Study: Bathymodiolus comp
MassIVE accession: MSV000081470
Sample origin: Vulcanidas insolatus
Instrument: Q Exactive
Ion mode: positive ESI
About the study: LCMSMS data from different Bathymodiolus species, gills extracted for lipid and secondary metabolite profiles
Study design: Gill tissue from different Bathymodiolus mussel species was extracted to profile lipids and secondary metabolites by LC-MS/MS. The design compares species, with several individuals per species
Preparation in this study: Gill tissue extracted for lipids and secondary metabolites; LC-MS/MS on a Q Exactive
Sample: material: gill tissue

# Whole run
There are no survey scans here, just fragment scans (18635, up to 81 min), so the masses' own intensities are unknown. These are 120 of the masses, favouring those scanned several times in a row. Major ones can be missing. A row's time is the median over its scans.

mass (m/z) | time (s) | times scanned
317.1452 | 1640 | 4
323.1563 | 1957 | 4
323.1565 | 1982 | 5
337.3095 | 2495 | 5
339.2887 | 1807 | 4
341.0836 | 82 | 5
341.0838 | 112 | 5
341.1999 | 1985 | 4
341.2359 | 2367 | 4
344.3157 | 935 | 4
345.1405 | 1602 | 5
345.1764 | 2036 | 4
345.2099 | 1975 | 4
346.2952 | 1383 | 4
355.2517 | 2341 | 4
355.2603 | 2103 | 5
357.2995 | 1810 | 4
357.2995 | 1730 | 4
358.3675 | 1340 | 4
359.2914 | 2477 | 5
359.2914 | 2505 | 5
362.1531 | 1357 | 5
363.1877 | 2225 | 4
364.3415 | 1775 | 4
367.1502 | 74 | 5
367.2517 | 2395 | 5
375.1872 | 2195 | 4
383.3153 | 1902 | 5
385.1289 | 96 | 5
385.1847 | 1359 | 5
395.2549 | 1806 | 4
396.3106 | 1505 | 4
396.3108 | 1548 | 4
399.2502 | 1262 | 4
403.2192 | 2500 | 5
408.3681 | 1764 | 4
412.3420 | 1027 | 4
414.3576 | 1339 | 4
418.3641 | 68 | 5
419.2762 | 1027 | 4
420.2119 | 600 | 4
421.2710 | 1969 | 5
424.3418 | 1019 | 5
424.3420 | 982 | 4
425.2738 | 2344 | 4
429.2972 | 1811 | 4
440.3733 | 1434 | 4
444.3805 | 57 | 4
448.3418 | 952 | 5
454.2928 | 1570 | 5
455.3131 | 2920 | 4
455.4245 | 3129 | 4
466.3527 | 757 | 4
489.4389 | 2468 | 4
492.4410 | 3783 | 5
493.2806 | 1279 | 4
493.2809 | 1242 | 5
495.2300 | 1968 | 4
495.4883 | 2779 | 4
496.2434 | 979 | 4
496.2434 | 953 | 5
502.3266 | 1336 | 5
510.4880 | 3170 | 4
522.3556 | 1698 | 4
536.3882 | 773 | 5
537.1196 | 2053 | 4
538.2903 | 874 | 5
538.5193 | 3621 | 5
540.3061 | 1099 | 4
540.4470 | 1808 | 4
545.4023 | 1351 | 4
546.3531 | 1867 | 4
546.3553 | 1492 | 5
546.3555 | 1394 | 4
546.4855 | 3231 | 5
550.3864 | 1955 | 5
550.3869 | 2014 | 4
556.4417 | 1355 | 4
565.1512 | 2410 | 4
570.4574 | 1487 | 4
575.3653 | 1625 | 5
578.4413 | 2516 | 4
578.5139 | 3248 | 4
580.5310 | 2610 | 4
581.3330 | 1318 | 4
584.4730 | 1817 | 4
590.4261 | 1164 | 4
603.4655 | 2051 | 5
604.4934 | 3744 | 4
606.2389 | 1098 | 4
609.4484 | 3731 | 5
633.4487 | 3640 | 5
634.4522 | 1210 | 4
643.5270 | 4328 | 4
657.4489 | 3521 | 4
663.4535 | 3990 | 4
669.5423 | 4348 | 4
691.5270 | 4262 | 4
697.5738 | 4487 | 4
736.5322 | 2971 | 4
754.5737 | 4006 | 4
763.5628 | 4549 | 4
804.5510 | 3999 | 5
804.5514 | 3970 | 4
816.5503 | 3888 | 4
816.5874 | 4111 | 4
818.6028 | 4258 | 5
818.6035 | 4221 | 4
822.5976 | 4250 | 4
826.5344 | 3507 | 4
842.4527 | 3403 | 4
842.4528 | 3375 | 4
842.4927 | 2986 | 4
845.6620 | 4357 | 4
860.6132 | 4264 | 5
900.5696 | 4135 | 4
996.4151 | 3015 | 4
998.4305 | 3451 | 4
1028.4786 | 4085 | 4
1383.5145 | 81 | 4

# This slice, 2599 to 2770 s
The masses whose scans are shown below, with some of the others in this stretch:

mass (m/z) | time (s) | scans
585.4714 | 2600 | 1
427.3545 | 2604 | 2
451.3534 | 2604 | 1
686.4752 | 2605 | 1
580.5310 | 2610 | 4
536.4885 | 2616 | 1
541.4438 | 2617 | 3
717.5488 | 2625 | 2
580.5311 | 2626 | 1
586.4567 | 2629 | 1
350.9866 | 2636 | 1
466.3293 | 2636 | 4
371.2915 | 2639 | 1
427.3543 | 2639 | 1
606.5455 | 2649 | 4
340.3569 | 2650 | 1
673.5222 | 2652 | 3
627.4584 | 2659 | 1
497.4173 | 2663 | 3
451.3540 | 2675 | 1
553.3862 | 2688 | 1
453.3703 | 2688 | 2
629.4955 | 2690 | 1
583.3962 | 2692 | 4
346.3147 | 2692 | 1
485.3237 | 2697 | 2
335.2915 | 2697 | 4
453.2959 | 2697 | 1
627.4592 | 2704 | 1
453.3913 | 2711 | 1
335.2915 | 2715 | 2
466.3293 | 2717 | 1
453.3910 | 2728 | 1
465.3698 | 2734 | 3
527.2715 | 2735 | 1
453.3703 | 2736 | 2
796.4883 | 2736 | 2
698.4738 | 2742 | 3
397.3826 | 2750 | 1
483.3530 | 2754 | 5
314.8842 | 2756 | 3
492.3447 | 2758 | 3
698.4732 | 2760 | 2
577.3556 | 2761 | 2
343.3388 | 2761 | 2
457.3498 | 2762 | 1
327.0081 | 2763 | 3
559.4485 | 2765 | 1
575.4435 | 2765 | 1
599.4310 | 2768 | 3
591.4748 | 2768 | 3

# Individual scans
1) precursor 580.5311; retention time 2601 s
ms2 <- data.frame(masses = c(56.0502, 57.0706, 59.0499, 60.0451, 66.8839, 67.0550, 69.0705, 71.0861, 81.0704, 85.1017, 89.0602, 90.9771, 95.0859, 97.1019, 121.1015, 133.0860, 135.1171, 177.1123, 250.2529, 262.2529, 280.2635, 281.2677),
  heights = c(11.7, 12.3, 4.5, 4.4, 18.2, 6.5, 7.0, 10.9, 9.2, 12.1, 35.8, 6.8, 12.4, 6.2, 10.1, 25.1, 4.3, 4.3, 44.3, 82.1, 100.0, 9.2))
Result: Likely formula C36H69NO4 ([M+H]+, ion C36H70NO4+).
Peak assignments:
56.0502 = C3H6N+
57.0706 = C4H9+
59.0499 = C3H7O+
60.0451 = C2H6NO+
67.0550 = C5H7+
69.0705 = C5H9+
71.0861 = C5H11+
81.0704 = C6H9+
85.1017 = C6H13+
95.0859 = C7H11+
97.1019 = C7H13+
121.1015 = C9H13+
135.1171 = C10H15+
250.2529 = C17H32N+
262.2529 = C18H32N+
280.2635 = C18H34NO+

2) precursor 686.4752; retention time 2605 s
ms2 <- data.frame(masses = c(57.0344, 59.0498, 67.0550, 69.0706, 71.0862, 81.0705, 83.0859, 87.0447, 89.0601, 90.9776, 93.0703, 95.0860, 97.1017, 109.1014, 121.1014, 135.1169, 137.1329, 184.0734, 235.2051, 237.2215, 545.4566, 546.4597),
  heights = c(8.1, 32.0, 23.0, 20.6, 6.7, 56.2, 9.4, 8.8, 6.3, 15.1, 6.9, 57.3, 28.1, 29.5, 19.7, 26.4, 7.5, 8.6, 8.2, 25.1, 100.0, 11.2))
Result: The ion is C37H69NO8P+.
Peak assignments:
57.0344 = C3H5O+
59.0498 = C3H7O+
67.0550 = C5H7+
69.0706 = C5H9+
71.0862 = C5H11+
81.0705 = C6H9+
83.0859 = C6H11+
87.0447 = C4H7O2+
93.0703 = C7H9+
95.0860 = C7H11+
97.1017 = C7H13+
109.1014 = C8H13+
121.1014 = C9H13+
135.1169 = C10H15+
137.1329 = C10H17+
184.0734 = C5H15NO4P+
237.2215 = C16H29O+
545.4566 = C35H61O4+ (C2H8NO4P lost)

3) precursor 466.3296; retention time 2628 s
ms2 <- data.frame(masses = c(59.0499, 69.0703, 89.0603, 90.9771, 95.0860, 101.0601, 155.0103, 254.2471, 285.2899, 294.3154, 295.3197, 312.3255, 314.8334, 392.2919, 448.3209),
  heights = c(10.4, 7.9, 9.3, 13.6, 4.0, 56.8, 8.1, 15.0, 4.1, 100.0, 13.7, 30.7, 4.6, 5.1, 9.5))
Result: The ion is C23H49NO6P+.

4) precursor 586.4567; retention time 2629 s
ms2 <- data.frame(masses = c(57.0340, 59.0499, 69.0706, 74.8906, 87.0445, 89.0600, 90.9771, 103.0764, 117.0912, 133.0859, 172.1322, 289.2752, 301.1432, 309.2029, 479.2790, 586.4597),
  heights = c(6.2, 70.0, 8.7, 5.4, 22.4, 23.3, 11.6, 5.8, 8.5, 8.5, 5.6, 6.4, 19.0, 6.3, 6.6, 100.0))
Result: Small ions: 133.0859 C6H13O3+, 117.0912 C6H13O2+, 89.0600 C4H9O2+, 87.0445 C4H7O2+, 69.0706 C5H9+, 57.0340 C3H5O+. No confident formula. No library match.

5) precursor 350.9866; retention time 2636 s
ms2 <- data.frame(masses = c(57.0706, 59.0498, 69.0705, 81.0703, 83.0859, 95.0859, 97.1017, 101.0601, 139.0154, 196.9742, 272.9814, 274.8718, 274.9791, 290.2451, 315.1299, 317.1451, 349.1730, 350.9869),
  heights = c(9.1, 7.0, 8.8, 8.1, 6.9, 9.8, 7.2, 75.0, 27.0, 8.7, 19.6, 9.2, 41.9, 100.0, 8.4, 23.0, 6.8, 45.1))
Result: Tentative composition C9H18Cl3NaO4P+. What was isolated is the M+2 isotope of that ion.

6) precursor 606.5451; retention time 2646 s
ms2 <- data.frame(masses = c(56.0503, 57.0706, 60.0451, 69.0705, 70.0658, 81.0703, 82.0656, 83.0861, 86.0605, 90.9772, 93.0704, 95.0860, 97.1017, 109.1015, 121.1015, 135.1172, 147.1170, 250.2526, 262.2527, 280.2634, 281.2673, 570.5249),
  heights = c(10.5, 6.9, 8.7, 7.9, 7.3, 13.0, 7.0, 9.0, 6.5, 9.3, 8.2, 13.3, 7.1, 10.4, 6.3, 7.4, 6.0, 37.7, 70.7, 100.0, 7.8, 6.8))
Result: The ion is C38H72NO4+.

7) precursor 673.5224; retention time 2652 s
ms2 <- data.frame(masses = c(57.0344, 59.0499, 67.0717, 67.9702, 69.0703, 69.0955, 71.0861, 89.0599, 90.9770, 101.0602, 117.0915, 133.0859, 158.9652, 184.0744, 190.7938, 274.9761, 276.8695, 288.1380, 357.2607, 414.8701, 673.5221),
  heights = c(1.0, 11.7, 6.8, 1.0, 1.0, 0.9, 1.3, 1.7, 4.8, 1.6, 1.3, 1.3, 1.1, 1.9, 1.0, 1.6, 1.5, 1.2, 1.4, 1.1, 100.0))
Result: Likely formula C36H74O9 ([M+Na]+, ion C36H74NaO9+). Another ion of the same compound would help confirm this.
Peak assignments:
57.0344 = C3H5O+
59.0499 = C3H7O+
69.0703 = C5H9+
71.0861 = C5H11+
101.0602 = C5H9O2+
117.0915 = C6H13O2+
673.5221 = C36H74NaO9+ (precursor)

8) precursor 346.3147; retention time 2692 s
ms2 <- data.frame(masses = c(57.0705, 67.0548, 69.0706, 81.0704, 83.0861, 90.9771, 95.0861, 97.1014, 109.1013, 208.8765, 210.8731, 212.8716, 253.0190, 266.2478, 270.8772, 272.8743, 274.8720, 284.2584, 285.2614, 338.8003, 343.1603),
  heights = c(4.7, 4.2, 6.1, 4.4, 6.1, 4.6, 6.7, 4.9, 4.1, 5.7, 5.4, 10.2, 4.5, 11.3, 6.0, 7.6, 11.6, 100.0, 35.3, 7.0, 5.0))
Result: Small ions: 95.0861 C7H11+, 83.0861 C6H11+, 69.0706 C5H9+. No confident formula. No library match.

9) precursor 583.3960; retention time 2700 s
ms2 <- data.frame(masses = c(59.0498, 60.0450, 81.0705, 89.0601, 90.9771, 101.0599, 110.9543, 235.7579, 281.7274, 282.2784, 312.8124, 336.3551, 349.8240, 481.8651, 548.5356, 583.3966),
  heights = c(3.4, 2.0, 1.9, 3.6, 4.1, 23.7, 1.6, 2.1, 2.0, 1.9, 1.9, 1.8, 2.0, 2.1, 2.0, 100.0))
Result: Small ions: 101.0599 C5H9O2+, 89.0601 C4H9O2+, 81.0705 C6H9+, 60.0450 C2H6NO+, 59.0498 C3H7O+. No confident formula. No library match.

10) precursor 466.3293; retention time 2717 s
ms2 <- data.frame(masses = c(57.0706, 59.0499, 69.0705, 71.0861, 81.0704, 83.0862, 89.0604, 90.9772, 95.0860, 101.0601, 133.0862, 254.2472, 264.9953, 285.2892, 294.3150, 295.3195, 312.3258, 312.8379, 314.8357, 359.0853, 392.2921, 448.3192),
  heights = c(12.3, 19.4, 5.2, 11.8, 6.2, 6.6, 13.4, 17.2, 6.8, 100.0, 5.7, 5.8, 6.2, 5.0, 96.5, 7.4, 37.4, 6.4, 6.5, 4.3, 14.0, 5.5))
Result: The ion is C23H49NO6P+.

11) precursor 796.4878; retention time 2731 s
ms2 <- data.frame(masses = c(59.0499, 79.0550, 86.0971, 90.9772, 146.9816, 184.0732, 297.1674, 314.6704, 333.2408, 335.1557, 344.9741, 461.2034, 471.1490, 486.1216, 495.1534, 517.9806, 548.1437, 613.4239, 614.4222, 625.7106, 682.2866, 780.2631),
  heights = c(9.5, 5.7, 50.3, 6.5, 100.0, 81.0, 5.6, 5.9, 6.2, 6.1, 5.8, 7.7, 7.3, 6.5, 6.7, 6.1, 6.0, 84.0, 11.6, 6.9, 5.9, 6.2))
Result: Likely formula C44H72NO8P ([M+Na]+, ion C44H72NNaO8P+). Class: Glycerophospholipids.
Peak assignments:
59.0499 = C3H7O+
79.0550 = C6H7+
86.0971 = C5H12N+
146.9816 = C2H5NaO4P+
297.1674 = C14H26NaO5+
333.2408 = C19H34NaO3+

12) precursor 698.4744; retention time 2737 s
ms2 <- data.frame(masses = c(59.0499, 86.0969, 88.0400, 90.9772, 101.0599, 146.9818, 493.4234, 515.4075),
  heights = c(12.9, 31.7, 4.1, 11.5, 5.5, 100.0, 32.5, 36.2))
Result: [M+Na]+ of PC 28:1, C36H70NO8P.
Peak assignments:
59.0499 = C3H7O+
86.0969 = C5H12N+
88.0400 = C3H6NO2+
101.0599 = C5H9O2+
146.9818 = C2H5NaO4P+
493.4234 = C29H58NaO4+
515.4075 = C31H56NaO4+ (C5H14NO4P lost)

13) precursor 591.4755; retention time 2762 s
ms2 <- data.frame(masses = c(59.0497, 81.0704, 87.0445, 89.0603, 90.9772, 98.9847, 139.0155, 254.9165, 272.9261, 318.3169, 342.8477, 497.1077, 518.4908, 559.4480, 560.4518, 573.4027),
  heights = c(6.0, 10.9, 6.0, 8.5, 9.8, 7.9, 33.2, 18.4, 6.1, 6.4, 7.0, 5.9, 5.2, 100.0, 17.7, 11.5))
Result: Small ions: 89.0603 C4H9O2+, 87.0445 C4H7O2+, 81.0704 C6H9+, 59.0497 C3H7O+. No confident formula. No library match.

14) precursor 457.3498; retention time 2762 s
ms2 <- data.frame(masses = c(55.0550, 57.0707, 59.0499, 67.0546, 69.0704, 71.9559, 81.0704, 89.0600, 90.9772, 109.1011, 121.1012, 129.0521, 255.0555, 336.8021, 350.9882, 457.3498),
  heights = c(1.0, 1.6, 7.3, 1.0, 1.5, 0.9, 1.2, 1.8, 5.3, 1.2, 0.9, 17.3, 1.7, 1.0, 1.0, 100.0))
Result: Small ions: 121.1012 C9H13+, 109.1011 C8H13+, 89.0600 C4H9O2+, 81.0704 C6H9+, 69.0704 C5H9+, 67.0546 C5H7+. No confident formula. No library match.

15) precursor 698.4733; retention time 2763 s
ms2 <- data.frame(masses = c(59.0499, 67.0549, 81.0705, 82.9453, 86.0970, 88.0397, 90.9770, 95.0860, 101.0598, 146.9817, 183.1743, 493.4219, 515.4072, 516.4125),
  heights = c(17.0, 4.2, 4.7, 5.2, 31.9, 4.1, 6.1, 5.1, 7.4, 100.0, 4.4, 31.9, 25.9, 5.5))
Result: [M+Na]+ of PC 28:1, C36H70NO8P.
Peak assignments:
59.0499 = C3H7O+
67.0549 = C5H7+
81.0705 = C6H9+
86.0970 = C5H12N+
88.0397 = C3H6NO2+
95.0860 = C7H11+
101.0598 = C5H9O2+
146.9817 = C2H5NaO4P+
183.1743 = C12H23O+
515.4072 = C31H56NaO4+ (C5H14NO4P lost)

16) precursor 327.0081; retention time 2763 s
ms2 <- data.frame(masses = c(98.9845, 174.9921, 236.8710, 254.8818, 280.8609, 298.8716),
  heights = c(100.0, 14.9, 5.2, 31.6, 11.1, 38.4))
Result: Tentative composition C9H19Cl3O4P+.
Chance of each structure for C9H18Cl3O4P [M+H]+:
Tris(1-chloro-2-propyl)phosphate, CC(CCl)OP(=O)(OC(C)CCl)OC(C)CCl: 0.22
something else: 0.78

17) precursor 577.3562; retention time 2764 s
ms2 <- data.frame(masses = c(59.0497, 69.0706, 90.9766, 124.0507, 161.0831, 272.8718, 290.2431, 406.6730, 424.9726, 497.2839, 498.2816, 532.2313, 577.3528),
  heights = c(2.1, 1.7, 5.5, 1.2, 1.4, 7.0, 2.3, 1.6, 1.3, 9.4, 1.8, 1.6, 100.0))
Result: Small ions: 161.0831 C8H9N4+, 124.0507 C5H6N3O+, 69.0706 C5H9+, 59.0497 C3H7O+. No confident formula. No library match.

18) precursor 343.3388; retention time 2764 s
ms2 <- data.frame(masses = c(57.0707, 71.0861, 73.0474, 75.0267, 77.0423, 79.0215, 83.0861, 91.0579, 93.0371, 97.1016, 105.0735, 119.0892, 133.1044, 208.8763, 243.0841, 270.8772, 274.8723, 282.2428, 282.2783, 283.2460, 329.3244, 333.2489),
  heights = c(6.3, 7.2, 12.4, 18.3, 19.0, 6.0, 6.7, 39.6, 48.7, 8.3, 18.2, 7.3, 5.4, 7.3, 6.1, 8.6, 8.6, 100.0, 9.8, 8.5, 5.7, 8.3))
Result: Small ions: 97.1016 C7H13+, 83.0861 C6H11+, 71.0861 C5H11+. No confident formula. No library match.

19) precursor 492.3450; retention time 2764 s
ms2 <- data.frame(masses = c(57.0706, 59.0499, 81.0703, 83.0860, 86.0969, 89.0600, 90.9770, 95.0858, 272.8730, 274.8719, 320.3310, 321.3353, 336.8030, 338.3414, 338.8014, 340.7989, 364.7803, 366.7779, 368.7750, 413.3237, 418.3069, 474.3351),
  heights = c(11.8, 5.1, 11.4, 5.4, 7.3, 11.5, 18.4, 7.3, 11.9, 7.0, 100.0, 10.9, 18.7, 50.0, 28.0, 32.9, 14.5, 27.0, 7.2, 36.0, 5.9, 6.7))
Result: The ion is C25H51NO6P+.

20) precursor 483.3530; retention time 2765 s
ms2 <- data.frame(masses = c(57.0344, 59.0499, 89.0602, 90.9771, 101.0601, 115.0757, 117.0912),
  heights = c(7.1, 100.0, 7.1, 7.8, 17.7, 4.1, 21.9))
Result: [M+H]+ of C24H50O9; probably PPG (8), CC(O)COC(C)COC(C)COC(C)COC(C)COC(C)COC(C)COC(C)CO or a near isomer.
Chance of each structure for C24H50O9 [M+H]+:
PPG (8), CC(O)COC(C)COC(C)COC(C)COC(C)COC(C)COC(C)COC(C)CO: 0.12
CC(O)COC(C)COC(C)COC(C)COCC(C)OCC(C)OCC(C)OCC(C)O: 0.08
something else: 0.80
Peak assignments:
57.0344 = C3H5O+
59.0499 = C3H7O+
89.0602 = C4H9O2+
101.0601 = C5H9O2+
115.0757 = C6H11O2+
117.0912 = C6H13O2+

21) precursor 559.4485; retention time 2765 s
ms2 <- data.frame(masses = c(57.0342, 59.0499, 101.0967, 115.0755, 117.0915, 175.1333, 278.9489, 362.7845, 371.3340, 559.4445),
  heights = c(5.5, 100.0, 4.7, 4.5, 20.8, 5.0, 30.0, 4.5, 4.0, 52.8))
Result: Small ions: 117.0915 C6H13O2+, 57.0342 C3H5O+. Formula candidates: C32H64O5P+, score 0.12. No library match.

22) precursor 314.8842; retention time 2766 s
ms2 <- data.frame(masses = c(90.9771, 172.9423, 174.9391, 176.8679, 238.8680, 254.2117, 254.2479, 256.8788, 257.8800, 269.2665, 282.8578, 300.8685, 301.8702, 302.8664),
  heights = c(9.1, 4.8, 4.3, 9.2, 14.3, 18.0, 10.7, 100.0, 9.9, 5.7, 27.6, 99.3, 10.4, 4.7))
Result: Reads as inorganic or metal-containing ion.

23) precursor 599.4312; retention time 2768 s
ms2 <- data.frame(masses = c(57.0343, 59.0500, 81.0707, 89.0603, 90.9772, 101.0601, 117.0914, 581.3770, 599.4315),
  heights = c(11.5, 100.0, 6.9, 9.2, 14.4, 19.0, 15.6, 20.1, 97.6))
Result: [M+Na]+ of C35H60O6; probably Daucosterol, CCC(CCC(C)C1CCC2C3CC=C4CC(OC5OC(CO)C(O)C(O)C5O)CCC4(C)C3CCC12C)C(C)C or a near isomer.
Peak assignments:
57.0343 = C3H5O+
59.0500 = C3H7O+
81.0707 = C6H9+
101.0601 = C5H9O2+
117.0914 = C6H13O2+
599.4315 = C35H60NaO6+ (precursor)

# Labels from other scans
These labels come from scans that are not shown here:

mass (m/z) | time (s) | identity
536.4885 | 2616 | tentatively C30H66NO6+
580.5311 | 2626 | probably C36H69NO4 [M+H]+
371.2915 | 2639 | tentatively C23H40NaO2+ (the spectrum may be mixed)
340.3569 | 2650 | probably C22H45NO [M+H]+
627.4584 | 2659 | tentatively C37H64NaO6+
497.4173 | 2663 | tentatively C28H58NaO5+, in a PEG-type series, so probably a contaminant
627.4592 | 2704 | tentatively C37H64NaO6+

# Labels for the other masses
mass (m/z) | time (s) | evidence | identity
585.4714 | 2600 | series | probably a PEG-type polymer or detergent, in a series with steps of C2H4O
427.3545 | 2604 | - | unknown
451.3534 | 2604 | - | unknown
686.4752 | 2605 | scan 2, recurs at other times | C37H69NO8P+ (perhaps background, or a peak's tail)
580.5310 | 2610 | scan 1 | probably C36H69NO4 [M+H]+
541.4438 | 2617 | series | probably a PEG-type polymer or detergent, in a series with steps of C2H4O
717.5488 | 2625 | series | probably a PEG-type polymer or detergent, in a series with steps of C2H4O
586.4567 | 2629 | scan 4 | unknown
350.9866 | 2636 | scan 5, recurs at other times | perhaps an isotope peak of C9H18Cl3NaO4P+ (perhaps background, or a peak's tail)
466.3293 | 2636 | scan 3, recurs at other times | probably C23H49NO6P+ (perhaps background, or a peak's tail)
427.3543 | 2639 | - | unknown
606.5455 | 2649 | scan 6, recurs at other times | probably C38H72NO4+ (perhaps background, or a peak's tail)
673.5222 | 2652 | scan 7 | probably C36H74O9 [M+Na]+, in a PEG-type series, so probably a contaminant
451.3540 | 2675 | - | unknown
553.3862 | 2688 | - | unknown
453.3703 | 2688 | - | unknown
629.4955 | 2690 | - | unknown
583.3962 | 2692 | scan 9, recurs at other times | unknown (perhaps background, or a peak's tail)
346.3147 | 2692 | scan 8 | unknown
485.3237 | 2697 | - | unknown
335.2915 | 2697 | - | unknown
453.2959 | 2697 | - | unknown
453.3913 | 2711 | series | probably a PEG-type polymer or detergent, in a series with steps of C2H4O
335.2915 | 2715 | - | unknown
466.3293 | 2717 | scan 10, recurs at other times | probably C23H49NO6P+ (perhaps background, or a peak's tail)
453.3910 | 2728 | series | probably a PEG-type polymer or detergent, in a series with steps of C2H4O
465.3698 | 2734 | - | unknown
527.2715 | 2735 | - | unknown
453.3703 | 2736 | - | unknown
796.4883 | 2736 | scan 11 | probably C44H72NO8P [M+Na]+
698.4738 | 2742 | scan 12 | PC 28:1, C36H70NO8P [M+Na]+
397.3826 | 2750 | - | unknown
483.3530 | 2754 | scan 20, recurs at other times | likely PPG (8) or an isomer, C24H50O9 [M+H]+, usually a lab contaminant (perhaps background, or a peak's tail)
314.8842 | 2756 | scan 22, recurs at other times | probably an inorganic or metal-containing ion (perhaps background, or a peak's tail)
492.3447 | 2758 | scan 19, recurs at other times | probably C25H51NO6P+ (perhaps background, or a peak's tail)
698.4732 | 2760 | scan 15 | PC 28:1, C36H70NO8P [M+Na]+
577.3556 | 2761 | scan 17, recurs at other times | unknown (perhaps background, or a peak's tail)
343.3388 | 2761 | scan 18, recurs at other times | unknown (perhaps background, or a peak's tail)
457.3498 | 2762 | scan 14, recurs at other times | unknown (perhaps background, or a peak's tail)
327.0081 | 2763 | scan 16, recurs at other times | tentatively C9H19Cl3O4P+ (perhaps background, or a peak's tail)
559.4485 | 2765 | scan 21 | unknown
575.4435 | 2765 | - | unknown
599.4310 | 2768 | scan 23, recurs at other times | likely Daucosterol or an isomer, C35H60O6 [M+Na]+ (perhaps background, or a peak's tail)
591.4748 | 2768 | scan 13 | unknown